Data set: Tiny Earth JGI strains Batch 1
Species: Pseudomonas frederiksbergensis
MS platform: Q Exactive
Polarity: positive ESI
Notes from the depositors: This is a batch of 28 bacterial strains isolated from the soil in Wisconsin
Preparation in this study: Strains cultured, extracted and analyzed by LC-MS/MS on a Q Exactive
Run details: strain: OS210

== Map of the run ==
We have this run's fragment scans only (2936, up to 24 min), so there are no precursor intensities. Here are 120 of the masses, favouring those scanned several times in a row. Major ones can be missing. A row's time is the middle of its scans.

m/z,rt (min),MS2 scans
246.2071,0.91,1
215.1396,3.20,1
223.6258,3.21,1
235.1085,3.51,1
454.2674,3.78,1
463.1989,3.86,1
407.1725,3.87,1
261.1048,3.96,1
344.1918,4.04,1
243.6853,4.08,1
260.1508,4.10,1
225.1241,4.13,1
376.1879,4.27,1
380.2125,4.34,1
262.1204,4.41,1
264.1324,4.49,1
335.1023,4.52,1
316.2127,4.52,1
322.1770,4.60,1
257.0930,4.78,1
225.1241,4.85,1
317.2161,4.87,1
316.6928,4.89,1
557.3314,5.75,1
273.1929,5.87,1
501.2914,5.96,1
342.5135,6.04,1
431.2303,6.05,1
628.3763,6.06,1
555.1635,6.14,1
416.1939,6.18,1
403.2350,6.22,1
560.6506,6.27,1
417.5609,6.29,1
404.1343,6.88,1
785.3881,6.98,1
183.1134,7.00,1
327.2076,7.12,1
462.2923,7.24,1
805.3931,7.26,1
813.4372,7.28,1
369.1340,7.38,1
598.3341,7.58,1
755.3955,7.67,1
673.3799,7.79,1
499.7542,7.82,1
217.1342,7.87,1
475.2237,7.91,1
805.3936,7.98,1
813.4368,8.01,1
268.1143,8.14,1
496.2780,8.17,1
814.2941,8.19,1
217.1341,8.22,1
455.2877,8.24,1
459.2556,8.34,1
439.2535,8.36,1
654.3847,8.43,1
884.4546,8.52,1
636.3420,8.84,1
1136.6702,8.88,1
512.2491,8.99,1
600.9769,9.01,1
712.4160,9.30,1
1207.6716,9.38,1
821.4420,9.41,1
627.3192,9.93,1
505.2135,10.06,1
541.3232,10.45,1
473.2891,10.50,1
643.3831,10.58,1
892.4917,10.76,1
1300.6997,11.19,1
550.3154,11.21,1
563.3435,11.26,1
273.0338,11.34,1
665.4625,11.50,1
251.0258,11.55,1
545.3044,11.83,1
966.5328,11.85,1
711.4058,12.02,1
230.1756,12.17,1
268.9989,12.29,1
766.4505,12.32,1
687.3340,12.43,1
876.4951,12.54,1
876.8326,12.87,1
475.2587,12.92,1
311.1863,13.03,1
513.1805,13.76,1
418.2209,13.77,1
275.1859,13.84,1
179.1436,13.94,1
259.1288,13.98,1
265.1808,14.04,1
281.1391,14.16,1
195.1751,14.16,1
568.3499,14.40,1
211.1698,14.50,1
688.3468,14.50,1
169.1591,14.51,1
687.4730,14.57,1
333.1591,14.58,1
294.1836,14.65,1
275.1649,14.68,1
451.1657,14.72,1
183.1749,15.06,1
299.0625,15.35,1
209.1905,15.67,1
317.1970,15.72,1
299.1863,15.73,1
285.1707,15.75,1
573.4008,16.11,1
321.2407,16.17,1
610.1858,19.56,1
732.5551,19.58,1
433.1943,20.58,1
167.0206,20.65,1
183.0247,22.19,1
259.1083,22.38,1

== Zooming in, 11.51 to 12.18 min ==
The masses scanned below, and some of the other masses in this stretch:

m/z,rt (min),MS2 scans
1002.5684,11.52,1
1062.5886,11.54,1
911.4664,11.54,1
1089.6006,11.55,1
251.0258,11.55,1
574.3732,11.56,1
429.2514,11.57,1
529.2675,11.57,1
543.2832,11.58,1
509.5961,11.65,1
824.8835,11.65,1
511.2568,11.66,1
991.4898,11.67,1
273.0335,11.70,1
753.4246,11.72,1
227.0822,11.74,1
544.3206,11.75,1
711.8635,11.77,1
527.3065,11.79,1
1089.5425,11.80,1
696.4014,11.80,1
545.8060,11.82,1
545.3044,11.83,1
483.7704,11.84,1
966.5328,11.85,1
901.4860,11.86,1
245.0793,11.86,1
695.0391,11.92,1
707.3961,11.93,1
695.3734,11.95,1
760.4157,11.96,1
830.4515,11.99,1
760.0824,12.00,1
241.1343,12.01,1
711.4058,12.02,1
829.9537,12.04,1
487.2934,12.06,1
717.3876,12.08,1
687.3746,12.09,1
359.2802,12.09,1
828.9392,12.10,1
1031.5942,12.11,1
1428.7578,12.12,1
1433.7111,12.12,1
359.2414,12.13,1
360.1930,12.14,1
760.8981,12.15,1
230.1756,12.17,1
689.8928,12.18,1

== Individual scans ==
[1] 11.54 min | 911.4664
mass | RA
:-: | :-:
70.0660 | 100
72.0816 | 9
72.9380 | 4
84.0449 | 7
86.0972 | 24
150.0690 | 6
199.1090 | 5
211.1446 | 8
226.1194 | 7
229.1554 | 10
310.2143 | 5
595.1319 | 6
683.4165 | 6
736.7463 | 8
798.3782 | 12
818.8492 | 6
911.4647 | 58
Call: Tentatively CCC(C)C(NC(=O)C1CCCN1C(=O)CNC(=O)C1CCCN1C(=O)C(Cc1ccccc1)NC(=O)C1CCCN1C(=O)C(Cc1ccc(O)cc1)NC(=O)C(N)C(C)C)C(=O)O or a related isomer (C46H64N8O10, [M+Na]+). (p = 0.51). Class: Carboxylic acids and derivatives. Another ion of the same compound would help confirm this.
Fragment ions: m/z 911.4647 precursor; m/z 310.2143 C16H28N3O3+; m/z 229.1554 C11H21N2O3+; m/z 226.1194 C10H16N3O3+; m/z 211.1446 C11H19N2O2+; m/z 199.1090 C9H15N2O3+; m/z 86.0972 C5H12N+; m/z 84.0449 C4H6NO+; m/z 72.0816 C4H10N+; m/z 70.0660 C4H8N+

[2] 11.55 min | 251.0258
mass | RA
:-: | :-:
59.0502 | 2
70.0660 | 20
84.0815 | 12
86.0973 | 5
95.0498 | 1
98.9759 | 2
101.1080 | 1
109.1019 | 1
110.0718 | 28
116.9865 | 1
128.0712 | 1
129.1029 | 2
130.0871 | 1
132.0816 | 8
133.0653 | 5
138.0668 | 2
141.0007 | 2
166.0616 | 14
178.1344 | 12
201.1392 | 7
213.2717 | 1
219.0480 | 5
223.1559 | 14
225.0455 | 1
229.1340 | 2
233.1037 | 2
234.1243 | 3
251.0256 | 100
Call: The ion is C12H8N2NaOS+. Another ion of the same compound would help confirm this.

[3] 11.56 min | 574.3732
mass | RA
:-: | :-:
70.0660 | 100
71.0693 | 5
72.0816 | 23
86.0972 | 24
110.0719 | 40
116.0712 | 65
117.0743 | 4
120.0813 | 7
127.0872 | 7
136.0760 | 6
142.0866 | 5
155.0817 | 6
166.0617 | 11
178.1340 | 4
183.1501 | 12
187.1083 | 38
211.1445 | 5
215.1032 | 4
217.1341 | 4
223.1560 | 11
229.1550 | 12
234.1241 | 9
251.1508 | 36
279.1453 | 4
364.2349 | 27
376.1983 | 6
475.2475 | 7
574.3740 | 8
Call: Ion C29H48N7O5+, likely [M+H]+ of C29H47N7O5; structure open. (p = 0.82).
Fragment ions: m/z 574.3740 precursor; m/z 376.1983 C18H26N5O4+; m/z 364.2349 C18H30N5O3+; m/z 251.1508 C12H19N4O2+; m/z 234.1241 C12H16N3O2+; m/z 229.1550 C11H21N2O3+; m/z 223.1560 C11H19N4O+; m/z 211.1445 C11H19N2O2+; m/z 187.1083 C8H15N2O3+; m/z 183.1501 C10H19N2O+; m/z 178.1340 C10H16N3+; m/z 166.0617 C7H8N3O2+; m/z 155.0817 C7H11N2O2+; m/z 142.0866 C7H12NO2+; m/z 136.0760 C8H10NO+; m/z 127.0872 C6H11N2O+; m/z 120.0813 C8H10N+; m/z 116.0712 C5H10NO2+; m/z 110.0719 C5H8N3+; m/z 86.0972 C5H12N+; m/z 72.0816 C4H10N+; m/z 70.0660 C4H8N+

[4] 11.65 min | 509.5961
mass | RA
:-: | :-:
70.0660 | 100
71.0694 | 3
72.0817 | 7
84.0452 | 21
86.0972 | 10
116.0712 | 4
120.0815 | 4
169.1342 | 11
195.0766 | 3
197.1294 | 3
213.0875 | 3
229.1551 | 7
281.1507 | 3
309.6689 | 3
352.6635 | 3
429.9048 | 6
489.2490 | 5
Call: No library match. No formula scored well. Fragments with one fitting formula: 169.1342 C9H17N2O+, 86.0972 C5H12N+, 84.0452 C4H6NO+.

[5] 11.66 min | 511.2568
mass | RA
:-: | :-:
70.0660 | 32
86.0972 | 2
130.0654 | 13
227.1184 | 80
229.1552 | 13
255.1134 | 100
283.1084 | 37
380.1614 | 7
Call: Ion C27H35N4O6+, likely [M+H]+ of C27H34N4O6; structure open. (p = 0.96).
Fragment ions: m/z 380.1614 C21H22N3O4+; m/z 283.1084 C16H15N2O3+; m/z 255.1134 C15H15N2O2+; m/z 229.1552 C11H21N2O3+; m/z 227.1184 C14H15N2O+; m/z 130.0654 C9H8N+; m/z 70.0660 C4H8N+

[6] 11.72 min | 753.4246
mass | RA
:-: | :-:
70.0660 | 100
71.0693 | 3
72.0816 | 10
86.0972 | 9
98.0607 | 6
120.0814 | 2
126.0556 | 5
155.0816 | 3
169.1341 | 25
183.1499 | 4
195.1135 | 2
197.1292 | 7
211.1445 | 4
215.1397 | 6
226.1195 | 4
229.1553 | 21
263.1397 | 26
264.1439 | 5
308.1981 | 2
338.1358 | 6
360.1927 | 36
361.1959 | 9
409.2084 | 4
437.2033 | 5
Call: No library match. No formula scored well. Fragments with one fitting formula: 169.1341 C9H17N2O+, 98.0607 C5H8NO+, 86.0972 C5H12N+.

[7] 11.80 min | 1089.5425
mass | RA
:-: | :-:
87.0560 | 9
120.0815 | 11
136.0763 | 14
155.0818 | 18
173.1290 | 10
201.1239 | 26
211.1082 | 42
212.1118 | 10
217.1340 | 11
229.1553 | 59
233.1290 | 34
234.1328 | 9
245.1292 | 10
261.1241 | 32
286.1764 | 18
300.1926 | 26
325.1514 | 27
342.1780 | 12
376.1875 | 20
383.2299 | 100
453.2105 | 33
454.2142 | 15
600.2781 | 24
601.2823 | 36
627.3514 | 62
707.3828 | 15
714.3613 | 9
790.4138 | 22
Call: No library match. No formula scored well. Fragments with one fitting formula: 173.1290 C8H17N2O2+, 155.0818 C7H11N2O2+, 136.0763 C8H10NO+, 120.0815 C8H10N+, 87.0560 C3H7N2O+.

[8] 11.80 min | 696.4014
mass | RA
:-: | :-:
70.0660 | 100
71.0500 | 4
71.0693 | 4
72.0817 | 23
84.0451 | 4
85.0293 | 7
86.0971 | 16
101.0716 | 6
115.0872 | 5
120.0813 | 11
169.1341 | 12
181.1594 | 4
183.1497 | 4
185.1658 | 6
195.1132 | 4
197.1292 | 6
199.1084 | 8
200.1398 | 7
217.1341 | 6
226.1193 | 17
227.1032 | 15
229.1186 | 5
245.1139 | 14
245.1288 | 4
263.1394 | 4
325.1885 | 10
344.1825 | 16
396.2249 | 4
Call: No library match. No formula scored well. Fragments with one fitting formula: 169.1341 C9H17N2O+, 120.0813 C8H10N+, 101.0716 C4H9N2O+, 86.0971 C5H12N+.

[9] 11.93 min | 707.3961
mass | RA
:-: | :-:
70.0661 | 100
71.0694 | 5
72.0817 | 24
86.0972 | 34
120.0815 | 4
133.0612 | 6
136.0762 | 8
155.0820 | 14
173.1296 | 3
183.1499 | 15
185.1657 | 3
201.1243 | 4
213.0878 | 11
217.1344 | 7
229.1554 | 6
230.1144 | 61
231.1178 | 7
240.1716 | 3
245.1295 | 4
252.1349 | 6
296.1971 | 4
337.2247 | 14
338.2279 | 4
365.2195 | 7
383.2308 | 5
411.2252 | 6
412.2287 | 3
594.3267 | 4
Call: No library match. No formula scored well. Fragments with one fitting formula: 155.0820 C7H11N2O2+, 136.0762 C8H10NO+, 86.0972 C5H12N+.

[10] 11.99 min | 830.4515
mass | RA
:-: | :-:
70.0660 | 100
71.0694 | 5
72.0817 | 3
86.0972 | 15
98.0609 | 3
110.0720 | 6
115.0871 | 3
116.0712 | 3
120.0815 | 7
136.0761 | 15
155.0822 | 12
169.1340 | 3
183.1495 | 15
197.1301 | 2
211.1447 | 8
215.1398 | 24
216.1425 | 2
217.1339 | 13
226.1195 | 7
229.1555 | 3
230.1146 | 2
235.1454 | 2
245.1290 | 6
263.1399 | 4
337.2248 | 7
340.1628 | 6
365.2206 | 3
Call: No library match. No formula scored well. Fragments with one fitting formula: 155.0822 C7H11N2O2+, 136.0761 C8H10NO+, 120.0815 C8H10N+, 110.0720 C5H8N3+, 86.0972 C5H12N+.

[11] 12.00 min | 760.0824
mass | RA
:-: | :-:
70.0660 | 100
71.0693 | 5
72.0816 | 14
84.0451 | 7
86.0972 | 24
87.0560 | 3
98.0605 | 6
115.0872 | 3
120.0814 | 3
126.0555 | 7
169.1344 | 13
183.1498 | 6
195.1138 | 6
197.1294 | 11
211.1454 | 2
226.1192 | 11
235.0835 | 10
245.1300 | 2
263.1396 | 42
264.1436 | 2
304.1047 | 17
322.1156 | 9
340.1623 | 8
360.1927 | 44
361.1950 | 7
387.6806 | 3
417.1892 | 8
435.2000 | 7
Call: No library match. No formula scored well. Fragments with one fitting formula: 169.1344 C9H17N2O+, 126.0555 C6H8NO2+, 98.0605 C5H8NO+, 86.0972 C5H12N+, 84.0451 C4H6NO+.

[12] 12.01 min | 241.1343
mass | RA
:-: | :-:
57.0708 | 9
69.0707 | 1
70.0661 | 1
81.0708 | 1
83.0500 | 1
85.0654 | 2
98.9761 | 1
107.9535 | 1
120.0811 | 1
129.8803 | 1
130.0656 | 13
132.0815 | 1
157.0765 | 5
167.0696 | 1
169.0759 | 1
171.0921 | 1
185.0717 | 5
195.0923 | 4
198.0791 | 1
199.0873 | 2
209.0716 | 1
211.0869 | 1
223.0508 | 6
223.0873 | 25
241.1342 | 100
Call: Best ion formula, uncertain: C15H17N2O+. (p = 0.83).
Ranked candidates for C15H16N2O [M+H]+: APHE-4, CCCCc1c[nH]n2c(=O)c3ccccc3cc12 0.16; 1-(3-methylbutanoyl)-2H-quinoline-2-carbonitrile, CC(C)CC(=O)N1c2ccccc2C=CC1C#N 0.03; none of these 0.81
Fragment ions: m/z 241.1342 precursor; m/z 199.0873 C12H11N2O+; m/z 195.0923 C13H11N2+; m/z 185.0717 C11H9N2O+; m/z 157.0765 C10H9N2+; m/z 130.0656 C9H8N+; m/z 85.0654 C5H9O+; m/z 57.0708 C4H9+

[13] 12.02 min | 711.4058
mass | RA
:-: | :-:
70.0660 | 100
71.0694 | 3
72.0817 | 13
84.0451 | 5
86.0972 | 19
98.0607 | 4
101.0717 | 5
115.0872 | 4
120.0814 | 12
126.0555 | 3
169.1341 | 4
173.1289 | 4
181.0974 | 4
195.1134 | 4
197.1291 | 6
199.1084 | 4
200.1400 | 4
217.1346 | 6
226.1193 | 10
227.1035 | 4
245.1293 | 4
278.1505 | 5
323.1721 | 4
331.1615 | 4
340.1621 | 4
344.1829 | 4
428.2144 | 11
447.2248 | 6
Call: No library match. No formula scored well. Fragments with one fitting formula: 120.0814 C8H10N+, 86.0972 C5H12N+.

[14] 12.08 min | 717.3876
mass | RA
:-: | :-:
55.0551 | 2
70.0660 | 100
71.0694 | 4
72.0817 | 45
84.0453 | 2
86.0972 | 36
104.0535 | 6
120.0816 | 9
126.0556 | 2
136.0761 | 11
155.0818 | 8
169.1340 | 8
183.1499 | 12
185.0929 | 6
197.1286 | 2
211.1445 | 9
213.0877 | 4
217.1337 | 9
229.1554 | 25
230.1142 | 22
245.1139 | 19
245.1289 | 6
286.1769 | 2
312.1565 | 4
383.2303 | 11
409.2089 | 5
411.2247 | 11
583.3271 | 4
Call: Best ion formula, uncertain: C40H53N4O8+. (p = 0.75).
Fragment ions: m/z 411.2247 C19H31N4O6+; m/z 409.2089 C19H29N4O6+; m/z 383.2303 C18H31N4O5+; m/z 245.1289 C14H17N2O2+; m/z 245.1139 C10H17N2O5+; m/z 230.1142 C9H16N3O4+; m/z 229.1554 C11H21N2O3+; m/z 217.1337 C13H17N2O+; m/z 213.0877 C9H13N2O4+; m/z 211.1445 C11H19N2O2+; m/z 185.0929 C8H13N2O3+; m/z 183.1499 C10H19N2O+; m/z 169.1340 C9H17N2O+; m/z 155.0818 C7H11N2O2+; m/z 136.0761 C8H10NO+; m/z 120.0816 C8H10N+; m/z 86.0972 C5H12N+; m/z 72.0817 C4H10N+; m/z 70.0660 C4H8N+

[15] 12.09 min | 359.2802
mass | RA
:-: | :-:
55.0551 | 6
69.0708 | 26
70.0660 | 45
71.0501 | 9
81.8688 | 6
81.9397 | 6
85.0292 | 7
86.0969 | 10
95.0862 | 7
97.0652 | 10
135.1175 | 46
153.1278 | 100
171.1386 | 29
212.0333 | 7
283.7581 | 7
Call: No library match. No formula scored well. Fragments with one fitting formula: 171.1386 C10H19O2+, 153.1278 C10H17O+, 135.1175 C10H15+, 97.0652 C6H9O+, 95.0862 C7H11+, 86.0969 C5H12N+, 85.0292 C4H5O2+.

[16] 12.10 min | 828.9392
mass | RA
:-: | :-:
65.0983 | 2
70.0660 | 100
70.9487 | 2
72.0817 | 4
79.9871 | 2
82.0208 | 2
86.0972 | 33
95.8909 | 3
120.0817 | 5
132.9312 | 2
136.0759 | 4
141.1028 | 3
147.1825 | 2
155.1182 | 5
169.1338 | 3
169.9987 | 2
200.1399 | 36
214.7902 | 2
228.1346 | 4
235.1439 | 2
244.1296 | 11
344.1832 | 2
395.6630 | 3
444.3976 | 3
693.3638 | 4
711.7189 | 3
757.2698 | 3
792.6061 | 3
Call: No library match. No formula scored well. Fragments with one fitting formula: 155.1182 C8H15N2O+, 120.0817 C8H10N+, 86.0972 C5H12N+.

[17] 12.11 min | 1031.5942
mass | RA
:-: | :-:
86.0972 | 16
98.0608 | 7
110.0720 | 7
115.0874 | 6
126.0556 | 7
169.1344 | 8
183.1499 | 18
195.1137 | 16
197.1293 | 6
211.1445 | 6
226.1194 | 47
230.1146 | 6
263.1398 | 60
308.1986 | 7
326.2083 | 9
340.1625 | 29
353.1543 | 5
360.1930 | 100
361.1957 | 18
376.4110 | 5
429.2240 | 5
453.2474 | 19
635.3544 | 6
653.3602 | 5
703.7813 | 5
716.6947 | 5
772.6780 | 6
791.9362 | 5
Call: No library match. No formula scored well. Fragments with one fitting formula: 169.1344 C9H17N2O+, 126.0556 C6H8NO2+, 115.0874 C5H11N2O+, 110.0720 C5H8N3+, 98.0608 C5H8NO+, 86.0972 C5H12N+.

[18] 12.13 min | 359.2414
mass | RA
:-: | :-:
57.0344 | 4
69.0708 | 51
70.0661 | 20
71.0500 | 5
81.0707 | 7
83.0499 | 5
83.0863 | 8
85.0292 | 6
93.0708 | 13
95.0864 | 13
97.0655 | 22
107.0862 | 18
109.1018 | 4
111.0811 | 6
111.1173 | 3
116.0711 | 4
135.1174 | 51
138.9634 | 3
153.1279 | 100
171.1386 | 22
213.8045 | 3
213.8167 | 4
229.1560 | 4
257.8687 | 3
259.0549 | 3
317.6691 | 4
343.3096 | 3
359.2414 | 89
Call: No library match. No formula scored well. Fragments with one fitting formula: 153.1279 C10H17O+, 135.1174 C10H15+, 111.0811 C7H11O+, 107.0862 C8H11+, 97.0655 C6H9O+, 95.0864 C7H11+, 85.0292 C4H5O2+.

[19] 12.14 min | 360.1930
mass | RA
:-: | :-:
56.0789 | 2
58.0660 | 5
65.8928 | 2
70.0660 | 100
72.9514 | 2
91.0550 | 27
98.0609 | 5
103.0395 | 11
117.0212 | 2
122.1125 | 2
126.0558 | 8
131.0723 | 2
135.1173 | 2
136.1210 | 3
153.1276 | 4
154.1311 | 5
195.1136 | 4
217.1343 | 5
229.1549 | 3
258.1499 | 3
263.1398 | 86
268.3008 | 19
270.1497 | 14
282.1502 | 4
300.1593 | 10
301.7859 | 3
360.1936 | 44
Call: Ion C19H26N3O4+, likely [M+H]+ of C19H25N3O4; structure open. (p = 0.96).
Ranked candidates for C19H25N3O4 [M+H]+: Pro-Pro-Phe, O=C(O)C(Cc1ccccc1)NC(=O)C1CCCN1C(=O)C1CCCN1 0.08; Pro-Phe-Pro, O=C(NC(Cc1ccccc1)C(=O)N1CCCC1C(=O)O)C1CCCN1 0.06; none of these 0.86
Fragment ions: m/z 360.1936 precursor; m/z 282.1502 C18H20NO2+; m/z 270.1497 C17H20NO2+; m/z 263.1398 C14H19N2O3+; m/z 217.1343 C13H17N2O+; m/z 126.0558 C6H8NO2+; m/z 103.0395 C4H7O3+; m/z 98.0609 C5H8NO+; m/z 91.0550 C7H7+; m/z 70.0660 C4H8N+; m/z 58.0660 C3H8N+

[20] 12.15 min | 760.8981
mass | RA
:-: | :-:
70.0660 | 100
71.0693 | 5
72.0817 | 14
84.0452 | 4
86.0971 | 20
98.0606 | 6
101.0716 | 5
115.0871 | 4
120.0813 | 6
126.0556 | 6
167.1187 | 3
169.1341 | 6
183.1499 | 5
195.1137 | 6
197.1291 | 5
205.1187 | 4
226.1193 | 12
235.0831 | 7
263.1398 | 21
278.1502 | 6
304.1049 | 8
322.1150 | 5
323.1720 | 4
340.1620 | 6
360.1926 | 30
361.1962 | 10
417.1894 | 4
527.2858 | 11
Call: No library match. No formula scored well. Fragments with one fitting formula: 169.1341 C9H17N2O+, 126.0556 C6H8NO2+, 120.0813 C8H10N+, 98.0606 C5H8NO+, 86.0971 C5H12N+.

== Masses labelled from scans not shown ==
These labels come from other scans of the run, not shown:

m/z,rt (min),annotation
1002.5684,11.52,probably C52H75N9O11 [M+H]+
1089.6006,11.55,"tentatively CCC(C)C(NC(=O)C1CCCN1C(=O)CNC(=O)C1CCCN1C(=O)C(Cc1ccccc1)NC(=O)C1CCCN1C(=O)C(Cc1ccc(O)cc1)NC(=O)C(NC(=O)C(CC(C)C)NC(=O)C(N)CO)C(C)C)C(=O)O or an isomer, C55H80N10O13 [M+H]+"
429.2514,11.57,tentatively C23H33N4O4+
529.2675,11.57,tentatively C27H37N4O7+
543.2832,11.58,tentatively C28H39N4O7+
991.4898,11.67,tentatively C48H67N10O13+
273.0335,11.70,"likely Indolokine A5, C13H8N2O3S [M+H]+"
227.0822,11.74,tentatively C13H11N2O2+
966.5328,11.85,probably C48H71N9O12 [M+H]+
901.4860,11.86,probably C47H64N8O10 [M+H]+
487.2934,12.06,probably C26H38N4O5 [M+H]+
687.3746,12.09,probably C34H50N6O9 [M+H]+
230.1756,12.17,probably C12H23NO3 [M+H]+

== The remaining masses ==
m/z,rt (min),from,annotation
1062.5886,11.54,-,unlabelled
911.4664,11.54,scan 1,"tentatively CCC(C)C(NC(=O)C1CCCN1C(=O)CNC(=O)C1CCCN1C(=O)C(Cc1ccccc1)NC(=O)C1CCCN1C(=O)C(Cc1ccc(O)cc1)NC(=O)C(N)C(C)C)C(=O)O or an isomer, C46H64N8O10 [M+Na]+"
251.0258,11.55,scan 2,probably C12H8N2NaOS+
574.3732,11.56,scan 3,probably C29H47N7O5 [M+H]+
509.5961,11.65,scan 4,unlabelled
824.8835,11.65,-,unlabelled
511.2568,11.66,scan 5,probably C27H34N4O6 [M+H]+
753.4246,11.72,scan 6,unlabelled
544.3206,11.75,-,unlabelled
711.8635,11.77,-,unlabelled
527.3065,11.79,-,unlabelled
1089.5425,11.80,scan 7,unlabelled
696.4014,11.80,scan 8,unlabelled
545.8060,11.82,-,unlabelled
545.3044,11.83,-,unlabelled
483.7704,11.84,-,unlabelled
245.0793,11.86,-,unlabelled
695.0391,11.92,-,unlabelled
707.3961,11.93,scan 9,unlabelled
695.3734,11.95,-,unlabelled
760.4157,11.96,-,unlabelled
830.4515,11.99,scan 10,unlabelled
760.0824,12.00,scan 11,unlabelled
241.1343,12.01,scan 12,tentatively C15H17N2O+
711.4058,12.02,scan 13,unlabelled
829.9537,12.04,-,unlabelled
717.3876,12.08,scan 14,tentatively C40H53N4O8+
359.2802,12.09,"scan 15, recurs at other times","unlabelled (perhaps background, or a peak's tail)"
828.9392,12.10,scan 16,unlabelled
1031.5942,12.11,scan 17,unlabelled
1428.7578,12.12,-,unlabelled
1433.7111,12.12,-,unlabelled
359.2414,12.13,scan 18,unlabelled
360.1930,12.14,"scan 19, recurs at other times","probably C19H25N3O4 [M+H]+ (perhaps background, or a peak's tail)"
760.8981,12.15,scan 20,unlabelled
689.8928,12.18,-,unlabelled